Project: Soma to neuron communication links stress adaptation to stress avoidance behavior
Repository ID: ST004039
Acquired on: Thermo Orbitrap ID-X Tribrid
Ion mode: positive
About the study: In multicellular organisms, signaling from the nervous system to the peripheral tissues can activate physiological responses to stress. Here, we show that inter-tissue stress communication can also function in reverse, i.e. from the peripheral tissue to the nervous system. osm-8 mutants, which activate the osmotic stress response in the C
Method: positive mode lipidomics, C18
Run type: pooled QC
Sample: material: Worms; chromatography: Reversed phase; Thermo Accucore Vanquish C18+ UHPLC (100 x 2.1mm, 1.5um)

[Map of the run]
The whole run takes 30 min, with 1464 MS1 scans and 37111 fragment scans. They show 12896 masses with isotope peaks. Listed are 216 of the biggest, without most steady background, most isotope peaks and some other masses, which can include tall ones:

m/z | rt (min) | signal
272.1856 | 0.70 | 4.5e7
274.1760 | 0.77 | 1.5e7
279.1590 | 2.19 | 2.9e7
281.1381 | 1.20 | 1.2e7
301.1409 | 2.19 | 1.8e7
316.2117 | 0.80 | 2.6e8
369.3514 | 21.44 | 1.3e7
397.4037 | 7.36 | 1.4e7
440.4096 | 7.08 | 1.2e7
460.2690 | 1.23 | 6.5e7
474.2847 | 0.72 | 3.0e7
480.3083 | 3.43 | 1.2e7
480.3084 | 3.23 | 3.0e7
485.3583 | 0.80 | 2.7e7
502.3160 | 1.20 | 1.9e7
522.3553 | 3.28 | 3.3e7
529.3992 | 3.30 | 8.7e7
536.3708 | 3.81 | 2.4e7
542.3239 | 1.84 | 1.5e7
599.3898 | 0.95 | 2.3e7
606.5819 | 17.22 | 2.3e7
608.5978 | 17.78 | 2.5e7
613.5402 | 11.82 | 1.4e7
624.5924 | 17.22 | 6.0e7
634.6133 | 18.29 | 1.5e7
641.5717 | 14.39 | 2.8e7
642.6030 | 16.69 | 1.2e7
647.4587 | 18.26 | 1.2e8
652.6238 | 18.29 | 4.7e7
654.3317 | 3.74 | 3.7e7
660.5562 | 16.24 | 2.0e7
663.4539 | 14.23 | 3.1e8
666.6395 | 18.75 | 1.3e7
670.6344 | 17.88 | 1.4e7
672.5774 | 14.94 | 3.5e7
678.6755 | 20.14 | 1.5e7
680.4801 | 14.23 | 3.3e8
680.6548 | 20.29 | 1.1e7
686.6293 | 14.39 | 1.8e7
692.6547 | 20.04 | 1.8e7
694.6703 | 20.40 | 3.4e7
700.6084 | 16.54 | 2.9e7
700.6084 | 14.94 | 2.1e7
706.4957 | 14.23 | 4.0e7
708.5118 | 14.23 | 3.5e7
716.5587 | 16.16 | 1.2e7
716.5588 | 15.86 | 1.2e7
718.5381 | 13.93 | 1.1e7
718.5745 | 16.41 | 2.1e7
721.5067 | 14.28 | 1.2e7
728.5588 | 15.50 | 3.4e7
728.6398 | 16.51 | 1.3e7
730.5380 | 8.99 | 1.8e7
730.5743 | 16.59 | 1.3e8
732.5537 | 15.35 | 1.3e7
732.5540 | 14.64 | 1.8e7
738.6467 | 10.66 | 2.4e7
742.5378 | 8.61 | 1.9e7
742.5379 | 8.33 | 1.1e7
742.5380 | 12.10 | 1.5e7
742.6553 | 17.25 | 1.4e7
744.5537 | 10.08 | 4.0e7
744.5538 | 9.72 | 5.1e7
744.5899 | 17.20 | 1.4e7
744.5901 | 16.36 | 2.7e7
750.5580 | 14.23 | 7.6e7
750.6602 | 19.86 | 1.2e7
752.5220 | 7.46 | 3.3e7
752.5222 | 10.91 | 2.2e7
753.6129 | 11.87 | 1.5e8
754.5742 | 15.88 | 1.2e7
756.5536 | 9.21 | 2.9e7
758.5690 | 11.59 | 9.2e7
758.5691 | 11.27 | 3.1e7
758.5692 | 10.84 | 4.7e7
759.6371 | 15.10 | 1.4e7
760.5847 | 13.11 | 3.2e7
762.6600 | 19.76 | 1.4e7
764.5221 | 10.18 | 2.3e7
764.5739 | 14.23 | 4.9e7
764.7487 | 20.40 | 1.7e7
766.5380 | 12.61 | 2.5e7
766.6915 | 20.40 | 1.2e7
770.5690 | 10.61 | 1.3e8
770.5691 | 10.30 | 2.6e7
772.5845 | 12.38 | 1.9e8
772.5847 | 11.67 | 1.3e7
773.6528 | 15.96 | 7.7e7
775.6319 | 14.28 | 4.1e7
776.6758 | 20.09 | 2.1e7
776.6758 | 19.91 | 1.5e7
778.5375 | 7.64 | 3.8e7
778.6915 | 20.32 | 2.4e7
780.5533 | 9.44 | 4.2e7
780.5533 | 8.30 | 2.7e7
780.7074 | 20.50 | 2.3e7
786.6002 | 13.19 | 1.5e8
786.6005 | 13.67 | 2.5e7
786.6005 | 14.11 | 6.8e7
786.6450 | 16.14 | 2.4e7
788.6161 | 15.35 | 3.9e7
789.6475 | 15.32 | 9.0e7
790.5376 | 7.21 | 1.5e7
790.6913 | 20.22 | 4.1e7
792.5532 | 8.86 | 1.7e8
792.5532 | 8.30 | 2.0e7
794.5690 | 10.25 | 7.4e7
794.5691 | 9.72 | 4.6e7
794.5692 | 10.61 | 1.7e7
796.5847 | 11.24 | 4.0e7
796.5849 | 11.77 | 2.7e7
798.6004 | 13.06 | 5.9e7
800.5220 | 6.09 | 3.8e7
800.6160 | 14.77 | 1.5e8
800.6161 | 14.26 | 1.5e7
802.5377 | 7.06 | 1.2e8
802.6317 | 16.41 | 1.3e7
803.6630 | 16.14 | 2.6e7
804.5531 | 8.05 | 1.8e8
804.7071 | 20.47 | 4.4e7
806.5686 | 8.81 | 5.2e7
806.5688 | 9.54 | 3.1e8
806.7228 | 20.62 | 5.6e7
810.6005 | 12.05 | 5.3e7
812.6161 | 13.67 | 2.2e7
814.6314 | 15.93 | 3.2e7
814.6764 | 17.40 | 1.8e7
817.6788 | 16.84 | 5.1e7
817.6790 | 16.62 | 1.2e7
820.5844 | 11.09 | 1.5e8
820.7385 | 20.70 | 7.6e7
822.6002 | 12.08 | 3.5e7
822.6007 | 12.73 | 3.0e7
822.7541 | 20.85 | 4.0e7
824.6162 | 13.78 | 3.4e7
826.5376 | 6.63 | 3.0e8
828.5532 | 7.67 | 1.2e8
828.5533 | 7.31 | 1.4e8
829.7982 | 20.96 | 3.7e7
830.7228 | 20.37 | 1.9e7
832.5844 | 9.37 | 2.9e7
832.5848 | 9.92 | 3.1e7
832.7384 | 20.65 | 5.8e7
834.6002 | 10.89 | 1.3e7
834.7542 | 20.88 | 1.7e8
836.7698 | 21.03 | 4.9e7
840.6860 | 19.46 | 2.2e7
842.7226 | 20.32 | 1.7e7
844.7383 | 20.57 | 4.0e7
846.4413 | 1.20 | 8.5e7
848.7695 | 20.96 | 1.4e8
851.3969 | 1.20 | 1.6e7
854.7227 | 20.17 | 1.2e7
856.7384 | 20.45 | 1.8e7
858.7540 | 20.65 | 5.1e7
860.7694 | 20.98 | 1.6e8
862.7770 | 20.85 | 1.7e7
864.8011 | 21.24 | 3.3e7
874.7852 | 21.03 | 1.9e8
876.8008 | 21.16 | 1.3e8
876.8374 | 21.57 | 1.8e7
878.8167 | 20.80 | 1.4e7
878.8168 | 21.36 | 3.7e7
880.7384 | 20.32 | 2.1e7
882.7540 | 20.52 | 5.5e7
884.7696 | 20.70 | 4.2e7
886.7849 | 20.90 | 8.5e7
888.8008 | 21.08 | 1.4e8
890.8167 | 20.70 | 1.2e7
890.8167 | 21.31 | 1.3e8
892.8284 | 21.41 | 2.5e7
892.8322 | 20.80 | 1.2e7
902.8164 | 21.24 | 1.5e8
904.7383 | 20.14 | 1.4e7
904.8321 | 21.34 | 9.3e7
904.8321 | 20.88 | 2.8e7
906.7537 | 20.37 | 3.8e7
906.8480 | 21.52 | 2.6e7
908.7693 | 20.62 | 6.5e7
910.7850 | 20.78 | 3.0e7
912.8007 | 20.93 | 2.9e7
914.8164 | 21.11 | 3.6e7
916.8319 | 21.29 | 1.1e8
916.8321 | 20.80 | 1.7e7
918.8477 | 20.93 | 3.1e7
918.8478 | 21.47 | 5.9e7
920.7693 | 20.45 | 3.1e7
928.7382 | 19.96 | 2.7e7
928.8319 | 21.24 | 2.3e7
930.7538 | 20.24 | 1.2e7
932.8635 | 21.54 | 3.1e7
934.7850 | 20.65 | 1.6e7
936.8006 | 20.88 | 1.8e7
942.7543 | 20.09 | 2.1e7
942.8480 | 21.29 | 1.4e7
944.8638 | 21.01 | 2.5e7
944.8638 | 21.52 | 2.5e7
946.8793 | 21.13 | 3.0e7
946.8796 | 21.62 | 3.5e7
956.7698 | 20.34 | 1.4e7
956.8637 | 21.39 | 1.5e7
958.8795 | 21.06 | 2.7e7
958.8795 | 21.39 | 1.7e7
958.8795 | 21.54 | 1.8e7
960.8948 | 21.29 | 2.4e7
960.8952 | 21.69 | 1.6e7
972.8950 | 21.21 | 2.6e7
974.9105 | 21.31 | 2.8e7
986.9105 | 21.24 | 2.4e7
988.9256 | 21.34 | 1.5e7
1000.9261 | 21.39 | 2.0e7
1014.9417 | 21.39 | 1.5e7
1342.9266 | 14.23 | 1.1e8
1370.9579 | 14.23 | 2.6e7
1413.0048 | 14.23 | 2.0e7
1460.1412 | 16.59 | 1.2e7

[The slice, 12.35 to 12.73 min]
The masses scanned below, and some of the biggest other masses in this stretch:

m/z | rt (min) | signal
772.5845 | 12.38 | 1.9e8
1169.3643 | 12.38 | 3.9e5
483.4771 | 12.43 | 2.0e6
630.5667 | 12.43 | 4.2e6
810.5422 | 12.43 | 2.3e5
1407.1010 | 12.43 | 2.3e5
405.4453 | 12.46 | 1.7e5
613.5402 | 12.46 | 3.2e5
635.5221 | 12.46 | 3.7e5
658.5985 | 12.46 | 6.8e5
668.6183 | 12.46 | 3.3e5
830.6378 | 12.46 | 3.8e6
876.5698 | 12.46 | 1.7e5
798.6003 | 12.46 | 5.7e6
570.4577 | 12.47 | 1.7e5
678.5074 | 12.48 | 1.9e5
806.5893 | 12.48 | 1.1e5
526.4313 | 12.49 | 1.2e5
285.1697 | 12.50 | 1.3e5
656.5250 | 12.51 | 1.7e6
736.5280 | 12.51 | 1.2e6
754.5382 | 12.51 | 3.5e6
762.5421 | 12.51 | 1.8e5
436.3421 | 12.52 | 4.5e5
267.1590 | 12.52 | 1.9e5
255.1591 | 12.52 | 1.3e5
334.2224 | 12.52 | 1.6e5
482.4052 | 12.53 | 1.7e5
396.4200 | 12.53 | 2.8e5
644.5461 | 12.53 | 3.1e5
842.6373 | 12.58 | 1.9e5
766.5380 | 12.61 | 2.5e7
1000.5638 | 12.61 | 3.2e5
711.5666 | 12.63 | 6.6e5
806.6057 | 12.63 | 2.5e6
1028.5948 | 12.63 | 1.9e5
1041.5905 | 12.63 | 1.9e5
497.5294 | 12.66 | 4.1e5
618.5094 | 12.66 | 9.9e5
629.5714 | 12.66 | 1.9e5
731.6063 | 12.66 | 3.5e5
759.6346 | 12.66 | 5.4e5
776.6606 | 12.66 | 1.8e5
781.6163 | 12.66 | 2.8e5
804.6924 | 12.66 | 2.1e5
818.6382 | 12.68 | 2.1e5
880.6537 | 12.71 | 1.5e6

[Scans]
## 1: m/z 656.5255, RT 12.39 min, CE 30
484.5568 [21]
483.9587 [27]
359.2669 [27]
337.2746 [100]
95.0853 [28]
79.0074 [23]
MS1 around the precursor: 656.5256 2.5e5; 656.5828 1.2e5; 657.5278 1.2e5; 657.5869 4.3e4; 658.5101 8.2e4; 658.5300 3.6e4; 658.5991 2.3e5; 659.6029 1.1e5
Tentative composition C41H70NO5+. A better scan would help confirm this.

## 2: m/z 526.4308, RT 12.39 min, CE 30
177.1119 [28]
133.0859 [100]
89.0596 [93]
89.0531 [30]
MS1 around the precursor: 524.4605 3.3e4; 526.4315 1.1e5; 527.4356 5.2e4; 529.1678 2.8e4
Tentative composition C27H60NO8+.

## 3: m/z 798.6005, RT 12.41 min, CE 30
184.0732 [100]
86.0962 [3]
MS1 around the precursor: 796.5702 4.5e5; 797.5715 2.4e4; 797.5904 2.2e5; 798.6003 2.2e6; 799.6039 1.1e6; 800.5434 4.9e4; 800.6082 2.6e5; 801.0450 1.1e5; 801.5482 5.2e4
Tentative composition C45H85NO8P+.
Peaks: m/z 184.0732 C5H15NO4P+

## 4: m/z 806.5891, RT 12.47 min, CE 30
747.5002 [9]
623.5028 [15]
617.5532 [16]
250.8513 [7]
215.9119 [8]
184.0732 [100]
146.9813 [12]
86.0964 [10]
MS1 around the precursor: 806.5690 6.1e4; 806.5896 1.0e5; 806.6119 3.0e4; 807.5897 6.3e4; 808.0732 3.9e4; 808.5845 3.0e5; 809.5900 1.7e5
Tentatively the lipid PS 37:0 (C43H84NO10P, [M+H]+).
Peaks: m/z 86.0964 C5H12N+; m/z 184.0732 C5H15NO4P+; m/z 623.5028 C41H67O4+

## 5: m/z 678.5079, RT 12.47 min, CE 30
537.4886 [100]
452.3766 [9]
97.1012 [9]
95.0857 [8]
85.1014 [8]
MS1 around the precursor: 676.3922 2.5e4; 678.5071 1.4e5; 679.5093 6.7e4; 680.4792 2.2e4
The ion is C41H69NNaO5+. This ion alone may not settle the call.
Peaks: m/z 85.1014 C6H13+; m/z 95.0857 C7H11+; m/z 97.1012 C7H13+

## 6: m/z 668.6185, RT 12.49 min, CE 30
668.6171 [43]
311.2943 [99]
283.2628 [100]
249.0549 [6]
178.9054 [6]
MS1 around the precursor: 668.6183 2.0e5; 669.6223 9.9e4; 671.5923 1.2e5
The ion is C41H82NO5+.
Peaks: m/z 283.2628 C18H35O2+; m/z 311.2943 C20H39O2+; m/z 668.6171 C41H82NO5+ precursor

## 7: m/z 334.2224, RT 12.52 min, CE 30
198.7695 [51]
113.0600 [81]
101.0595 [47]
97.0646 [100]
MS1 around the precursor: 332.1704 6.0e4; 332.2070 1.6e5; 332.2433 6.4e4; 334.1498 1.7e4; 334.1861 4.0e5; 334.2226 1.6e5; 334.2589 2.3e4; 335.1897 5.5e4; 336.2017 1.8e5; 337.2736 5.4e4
The ion is C16H32NO6+.
Peaks: m/z 97.0646 C6H9O+; m/z 101.0595 C5H9O2+; m/z 113.0600 C6H9O2+

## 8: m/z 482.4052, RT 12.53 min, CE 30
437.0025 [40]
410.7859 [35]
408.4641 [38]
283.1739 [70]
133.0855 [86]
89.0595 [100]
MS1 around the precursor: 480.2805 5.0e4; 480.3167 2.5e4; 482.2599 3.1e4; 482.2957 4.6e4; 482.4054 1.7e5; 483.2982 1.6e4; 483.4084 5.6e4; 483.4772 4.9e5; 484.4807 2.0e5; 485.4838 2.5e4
C25H56NO7+; most likely C25H52O7 as [M+NH4]+. No structure assigned. Class: Organooxygen compounds.
Peaks: m/z 283.1739 C12H27O7+

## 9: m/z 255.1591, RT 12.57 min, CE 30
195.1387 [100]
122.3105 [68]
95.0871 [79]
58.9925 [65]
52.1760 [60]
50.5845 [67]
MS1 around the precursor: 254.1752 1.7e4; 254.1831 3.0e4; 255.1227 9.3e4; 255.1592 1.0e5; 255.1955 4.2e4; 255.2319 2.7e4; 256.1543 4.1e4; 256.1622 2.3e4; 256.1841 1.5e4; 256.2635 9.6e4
Tentative composition C14H23O4+. A better scan would help confirm this. Some main peaks are unassigned, so the spectrum may be mixed. The spectrum may be mixed.

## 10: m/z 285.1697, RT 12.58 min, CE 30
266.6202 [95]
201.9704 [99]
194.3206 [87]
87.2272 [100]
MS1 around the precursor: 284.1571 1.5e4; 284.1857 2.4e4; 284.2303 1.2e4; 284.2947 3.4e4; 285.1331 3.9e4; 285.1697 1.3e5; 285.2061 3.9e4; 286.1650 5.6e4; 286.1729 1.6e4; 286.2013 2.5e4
Tentative composition C15H25O5+. This ion alone may not settle the call. Some main peaks are unassigned, so the spectrum may be mixed.

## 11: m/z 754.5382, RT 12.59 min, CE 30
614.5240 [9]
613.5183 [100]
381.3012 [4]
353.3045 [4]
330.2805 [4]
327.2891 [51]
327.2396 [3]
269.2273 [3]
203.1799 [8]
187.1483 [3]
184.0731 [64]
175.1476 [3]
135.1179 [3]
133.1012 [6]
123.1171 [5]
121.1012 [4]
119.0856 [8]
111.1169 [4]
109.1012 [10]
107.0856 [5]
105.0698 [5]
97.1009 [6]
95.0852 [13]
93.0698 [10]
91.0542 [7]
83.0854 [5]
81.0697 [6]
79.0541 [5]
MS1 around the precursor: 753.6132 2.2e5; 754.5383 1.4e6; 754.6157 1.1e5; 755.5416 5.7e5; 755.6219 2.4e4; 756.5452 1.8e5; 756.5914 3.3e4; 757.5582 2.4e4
The ion is C42H77NO8P+. Class: Glycerophospholipids.
Peaks: m/z 79.0541 C6H7+; m/z 81.0697 C6H9+; m/z 83.0854 C6H11+; m/z 91.0542 C7H7+; m/z 93.0698 C7H9+; m/z 95.0852 C7H11+; m/z 97.1009 C7H13+; m/z 105.0698 C8H9+; m/z 107.0856 C8H11+; m/z 109.1012 C8H13+; m/z 119.0856 C9H11+; m/z 121.1012 C9H13+; m/z 123.1171 C9H15+; m/z 133.1012 C10H13+; m/z 184.0731 C5H15NO4P+; m/z 203.1799 C15H23+; m/z 327.2891 C20H39O3+; m/z 613.5183 C40H69O4+

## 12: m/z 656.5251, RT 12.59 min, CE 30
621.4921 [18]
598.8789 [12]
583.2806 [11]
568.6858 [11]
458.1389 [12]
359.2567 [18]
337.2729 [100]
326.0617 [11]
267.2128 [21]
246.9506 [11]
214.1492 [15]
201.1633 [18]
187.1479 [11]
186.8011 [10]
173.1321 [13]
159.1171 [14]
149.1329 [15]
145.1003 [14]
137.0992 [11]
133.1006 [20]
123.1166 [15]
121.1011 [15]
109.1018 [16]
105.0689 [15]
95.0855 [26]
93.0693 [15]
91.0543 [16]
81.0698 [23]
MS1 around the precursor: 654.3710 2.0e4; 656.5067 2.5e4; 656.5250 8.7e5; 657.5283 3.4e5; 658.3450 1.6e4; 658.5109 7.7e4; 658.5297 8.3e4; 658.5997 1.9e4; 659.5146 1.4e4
C41H70NO5+; most likely C41H66O5 as [M+NH4]+. No structure assigned. Class: Glycerolipids.
Peaks: m/z 81.0698 C6H9+; m/z 91.0543 C7H7+; m/z 93.0693 C7H9+; m/z 95.0855 C7H11+; m/z 105.0689 C8H9+; m/z 109.1018 C8H13+; m/z 121.1011 C9H13+; m/z 123.1166 C9H15+; m/z 133.1006 C10H13+; m/z 145.1003 C11H13+; m/z 149.1329 C11H17+; m/z 159.1171 C12H15+; m/z 173.1321 C13H17+; m/z 187.1479 C14H19+; m/z 201.1633 C15H21+; m/z 337.2729 C21H37O3+; m/z 359.2567 C23H35O3+

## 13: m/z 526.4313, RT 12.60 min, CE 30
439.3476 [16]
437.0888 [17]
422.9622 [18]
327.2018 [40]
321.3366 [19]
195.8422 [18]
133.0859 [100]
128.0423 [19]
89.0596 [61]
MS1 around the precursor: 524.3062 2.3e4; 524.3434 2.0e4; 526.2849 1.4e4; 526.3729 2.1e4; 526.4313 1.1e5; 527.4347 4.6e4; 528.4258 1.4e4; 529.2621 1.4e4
C27H60NO8+; most likely C27H56O8 as [M+NH4]+. No structure assigned. A better scan would help confirm this.
Chance of each structure for C27H56O8 [M+NH4]+: CCCCCCCCCCCCCOCCOCCOCCOCCOCCOCCOCCO, p=0.21; CCCCCCCCCCCC(C)OCCOCCOCCOCCOCCOCCOCCO (in silico), p=0.05; none of these, p=0.74

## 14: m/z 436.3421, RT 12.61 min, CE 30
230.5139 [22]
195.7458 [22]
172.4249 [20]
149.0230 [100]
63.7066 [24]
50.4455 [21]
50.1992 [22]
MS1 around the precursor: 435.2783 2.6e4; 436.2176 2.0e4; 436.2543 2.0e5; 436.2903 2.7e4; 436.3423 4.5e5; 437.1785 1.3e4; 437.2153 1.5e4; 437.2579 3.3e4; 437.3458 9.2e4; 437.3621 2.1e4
The ion is C26H46NO4+. A better scan would help confirm this. Some main peaks are unassigned, so the spectrum may be mixed.

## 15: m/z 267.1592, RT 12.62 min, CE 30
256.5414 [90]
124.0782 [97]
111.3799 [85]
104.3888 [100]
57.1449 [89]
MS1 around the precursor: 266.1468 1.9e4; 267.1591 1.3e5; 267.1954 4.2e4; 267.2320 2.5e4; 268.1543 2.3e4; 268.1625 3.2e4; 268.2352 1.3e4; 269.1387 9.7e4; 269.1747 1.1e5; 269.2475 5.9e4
Tentative composition C15H23O4+. A better scan would help confirm this. Some main peaks are unassigned, so the spectrum may be mixed.

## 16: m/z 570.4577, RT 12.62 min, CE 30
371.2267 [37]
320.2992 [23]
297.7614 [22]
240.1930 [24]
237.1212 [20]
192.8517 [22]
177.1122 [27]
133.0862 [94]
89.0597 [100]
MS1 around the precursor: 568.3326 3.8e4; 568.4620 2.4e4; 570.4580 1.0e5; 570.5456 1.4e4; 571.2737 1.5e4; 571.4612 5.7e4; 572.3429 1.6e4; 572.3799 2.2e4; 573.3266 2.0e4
The ion is C29H64NO9+. Class: Organooxygen compounds.
Peaks: m/z 89.0597 C4H9O2+; m/z 133.0862 C6H13O3+; m/z 177.1122 C8H17O4+; m/z 371.2267 C16H35O9+

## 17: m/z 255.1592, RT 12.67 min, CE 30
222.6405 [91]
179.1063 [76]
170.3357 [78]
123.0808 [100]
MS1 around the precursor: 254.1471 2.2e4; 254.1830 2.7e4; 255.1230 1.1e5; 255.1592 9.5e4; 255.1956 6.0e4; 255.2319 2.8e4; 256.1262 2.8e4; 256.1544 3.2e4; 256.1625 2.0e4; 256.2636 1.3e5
Tentative composition C14H23O4+. A better scan would help confirm this. The spectrum may be mixed.
Peaks: m/z 123.0808 C8H11O+; m/z 179.1063 C11H15O2+ (loss of C3H8O2)
Chance of each structure for C14H22O4 [M+H]+: CC(=O)OC(CC1CC=C(C)C1(C)C)OC(C)=O, p=0.06; Russulanorol-beta, CC1(C)CC2C3OC(O)C4(O)OC(C)(CC34)C2C1, p=0.04; CC1C(C)C2OC1C1C3OC(C(C)(O)C3O)C21C, p=0.04; none of these, p=0.86

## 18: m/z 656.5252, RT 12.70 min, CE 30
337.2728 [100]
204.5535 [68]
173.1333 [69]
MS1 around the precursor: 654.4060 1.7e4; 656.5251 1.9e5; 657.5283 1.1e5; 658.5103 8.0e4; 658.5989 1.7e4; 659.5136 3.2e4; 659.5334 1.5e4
Tentative composition C41H70NO5+. A better scan would help confirm this.

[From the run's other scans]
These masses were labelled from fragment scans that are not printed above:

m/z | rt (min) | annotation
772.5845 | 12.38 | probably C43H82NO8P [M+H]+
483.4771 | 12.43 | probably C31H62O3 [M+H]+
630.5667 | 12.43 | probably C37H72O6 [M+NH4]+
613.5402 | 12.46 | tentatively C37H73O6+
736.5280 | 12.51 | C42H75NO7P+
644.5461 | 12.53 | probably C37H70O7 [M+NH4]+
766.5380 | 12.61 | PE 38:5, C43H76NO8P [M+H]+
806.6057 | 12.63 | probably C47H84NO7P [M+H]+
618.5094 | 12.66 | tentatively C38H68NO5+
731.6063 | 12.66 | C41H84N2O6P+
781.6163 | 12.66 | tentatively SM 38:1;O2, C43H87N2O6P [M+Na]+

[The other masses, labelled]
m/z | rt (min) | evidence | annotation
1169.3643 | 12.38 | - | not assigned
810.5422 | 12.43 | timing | probably [M+K]+ of the molecule that gives 772.5845 (C43H82NO8P)
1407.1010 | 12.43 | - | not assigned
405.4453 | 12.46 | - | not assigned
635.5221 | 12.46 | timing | probably [M+Na]+ of the molecule that gives 630.5667 (C37H72O6)
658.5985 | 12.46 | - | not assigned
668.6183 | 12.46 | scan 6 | C41H82NO5+
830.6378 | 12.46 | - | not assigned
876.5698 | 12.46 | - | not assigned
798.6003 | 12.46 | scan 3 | tentatively C45H85NO8P+
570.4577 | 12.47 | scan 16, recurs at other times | C29H64NO9+ (perhaps background, or a peak's tail)
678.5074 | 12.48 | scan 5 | probably C41H69NNaO5+
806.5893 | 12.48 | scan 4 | tentatively PS 37:0, C43H84NO10P [M+H]+
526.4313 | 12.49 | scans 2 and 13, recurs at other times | probably C27H56O8 [M+NH4]+ (perhaps background, or a peak's tail)
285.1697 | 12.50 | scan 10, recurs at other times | tentatively C15H25O5+ (the spectrum may be mixed) (perhaps background, or a peak's tail)
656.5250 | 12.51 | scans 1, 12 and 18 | probably C41H66O5 [M+NH4]+
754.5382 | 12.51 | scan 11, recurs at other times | C42H77NO8P+ (perhaps background, or a peak's tail)
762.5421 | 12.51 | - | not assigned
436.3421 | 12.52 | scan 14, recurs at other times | probably C26H46NO4+ (the spectrum may be mixed) (perhaps background, or a peak's tail)
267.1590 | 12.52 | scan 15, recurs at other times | tentatively C15H23O4+ (the spectrum may be mixed) (perhaps background, or a peak's tail)
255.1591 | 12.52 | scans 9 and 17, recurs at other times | tentatively C14H23O4+ (the spectrum may be mixed) (perhaps background, or a peak's tail)
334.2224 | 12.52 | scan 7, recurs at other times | C16H32NO6+ (perhaps background, or a peak's tail)
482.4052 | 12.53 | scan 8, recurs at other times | probably C25H52O7 [M+NH4]+ (perhaps background, or a peak's tail)
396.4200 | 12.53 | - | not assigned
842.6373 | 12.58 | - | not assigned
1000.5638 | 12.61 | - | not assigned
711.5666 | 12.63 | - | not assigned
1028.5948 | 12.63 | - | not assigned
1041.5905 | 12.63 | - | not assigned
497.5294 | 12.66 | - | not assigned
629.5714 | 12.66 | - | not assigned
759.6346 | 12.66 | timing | probably [M+H]+ of the molecule that gives 781.6163 (tentatively SM 38:1;O2)
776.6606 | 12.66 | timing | probably [M+NH4]+ of the molecule that gives 781.6163 (tentatively SM 38:1;O2)
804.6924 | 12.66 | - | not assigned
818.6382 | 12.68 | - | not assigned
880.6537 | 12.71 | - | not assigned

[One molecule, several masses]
- At 12.38 min, 2 masses probably come from one molecule, C43H82NO8P: 772.5845 [M+H]+ and 810.5422 [M+K]+.
- At 12.43 min, 2 masses probably come from one molecule, C37H72O6: 630.5667 [M+NH4]+ and 635.5221 [M+Na]+.
- At 12.66 min, 3 masses probably come from one molecule, tentatively SM 38:1;O2 (C43H87N2O6P): 781.6163 [M+Na]+, 759.6346 [M+H]+ and 776.6606 [M+NH4]+.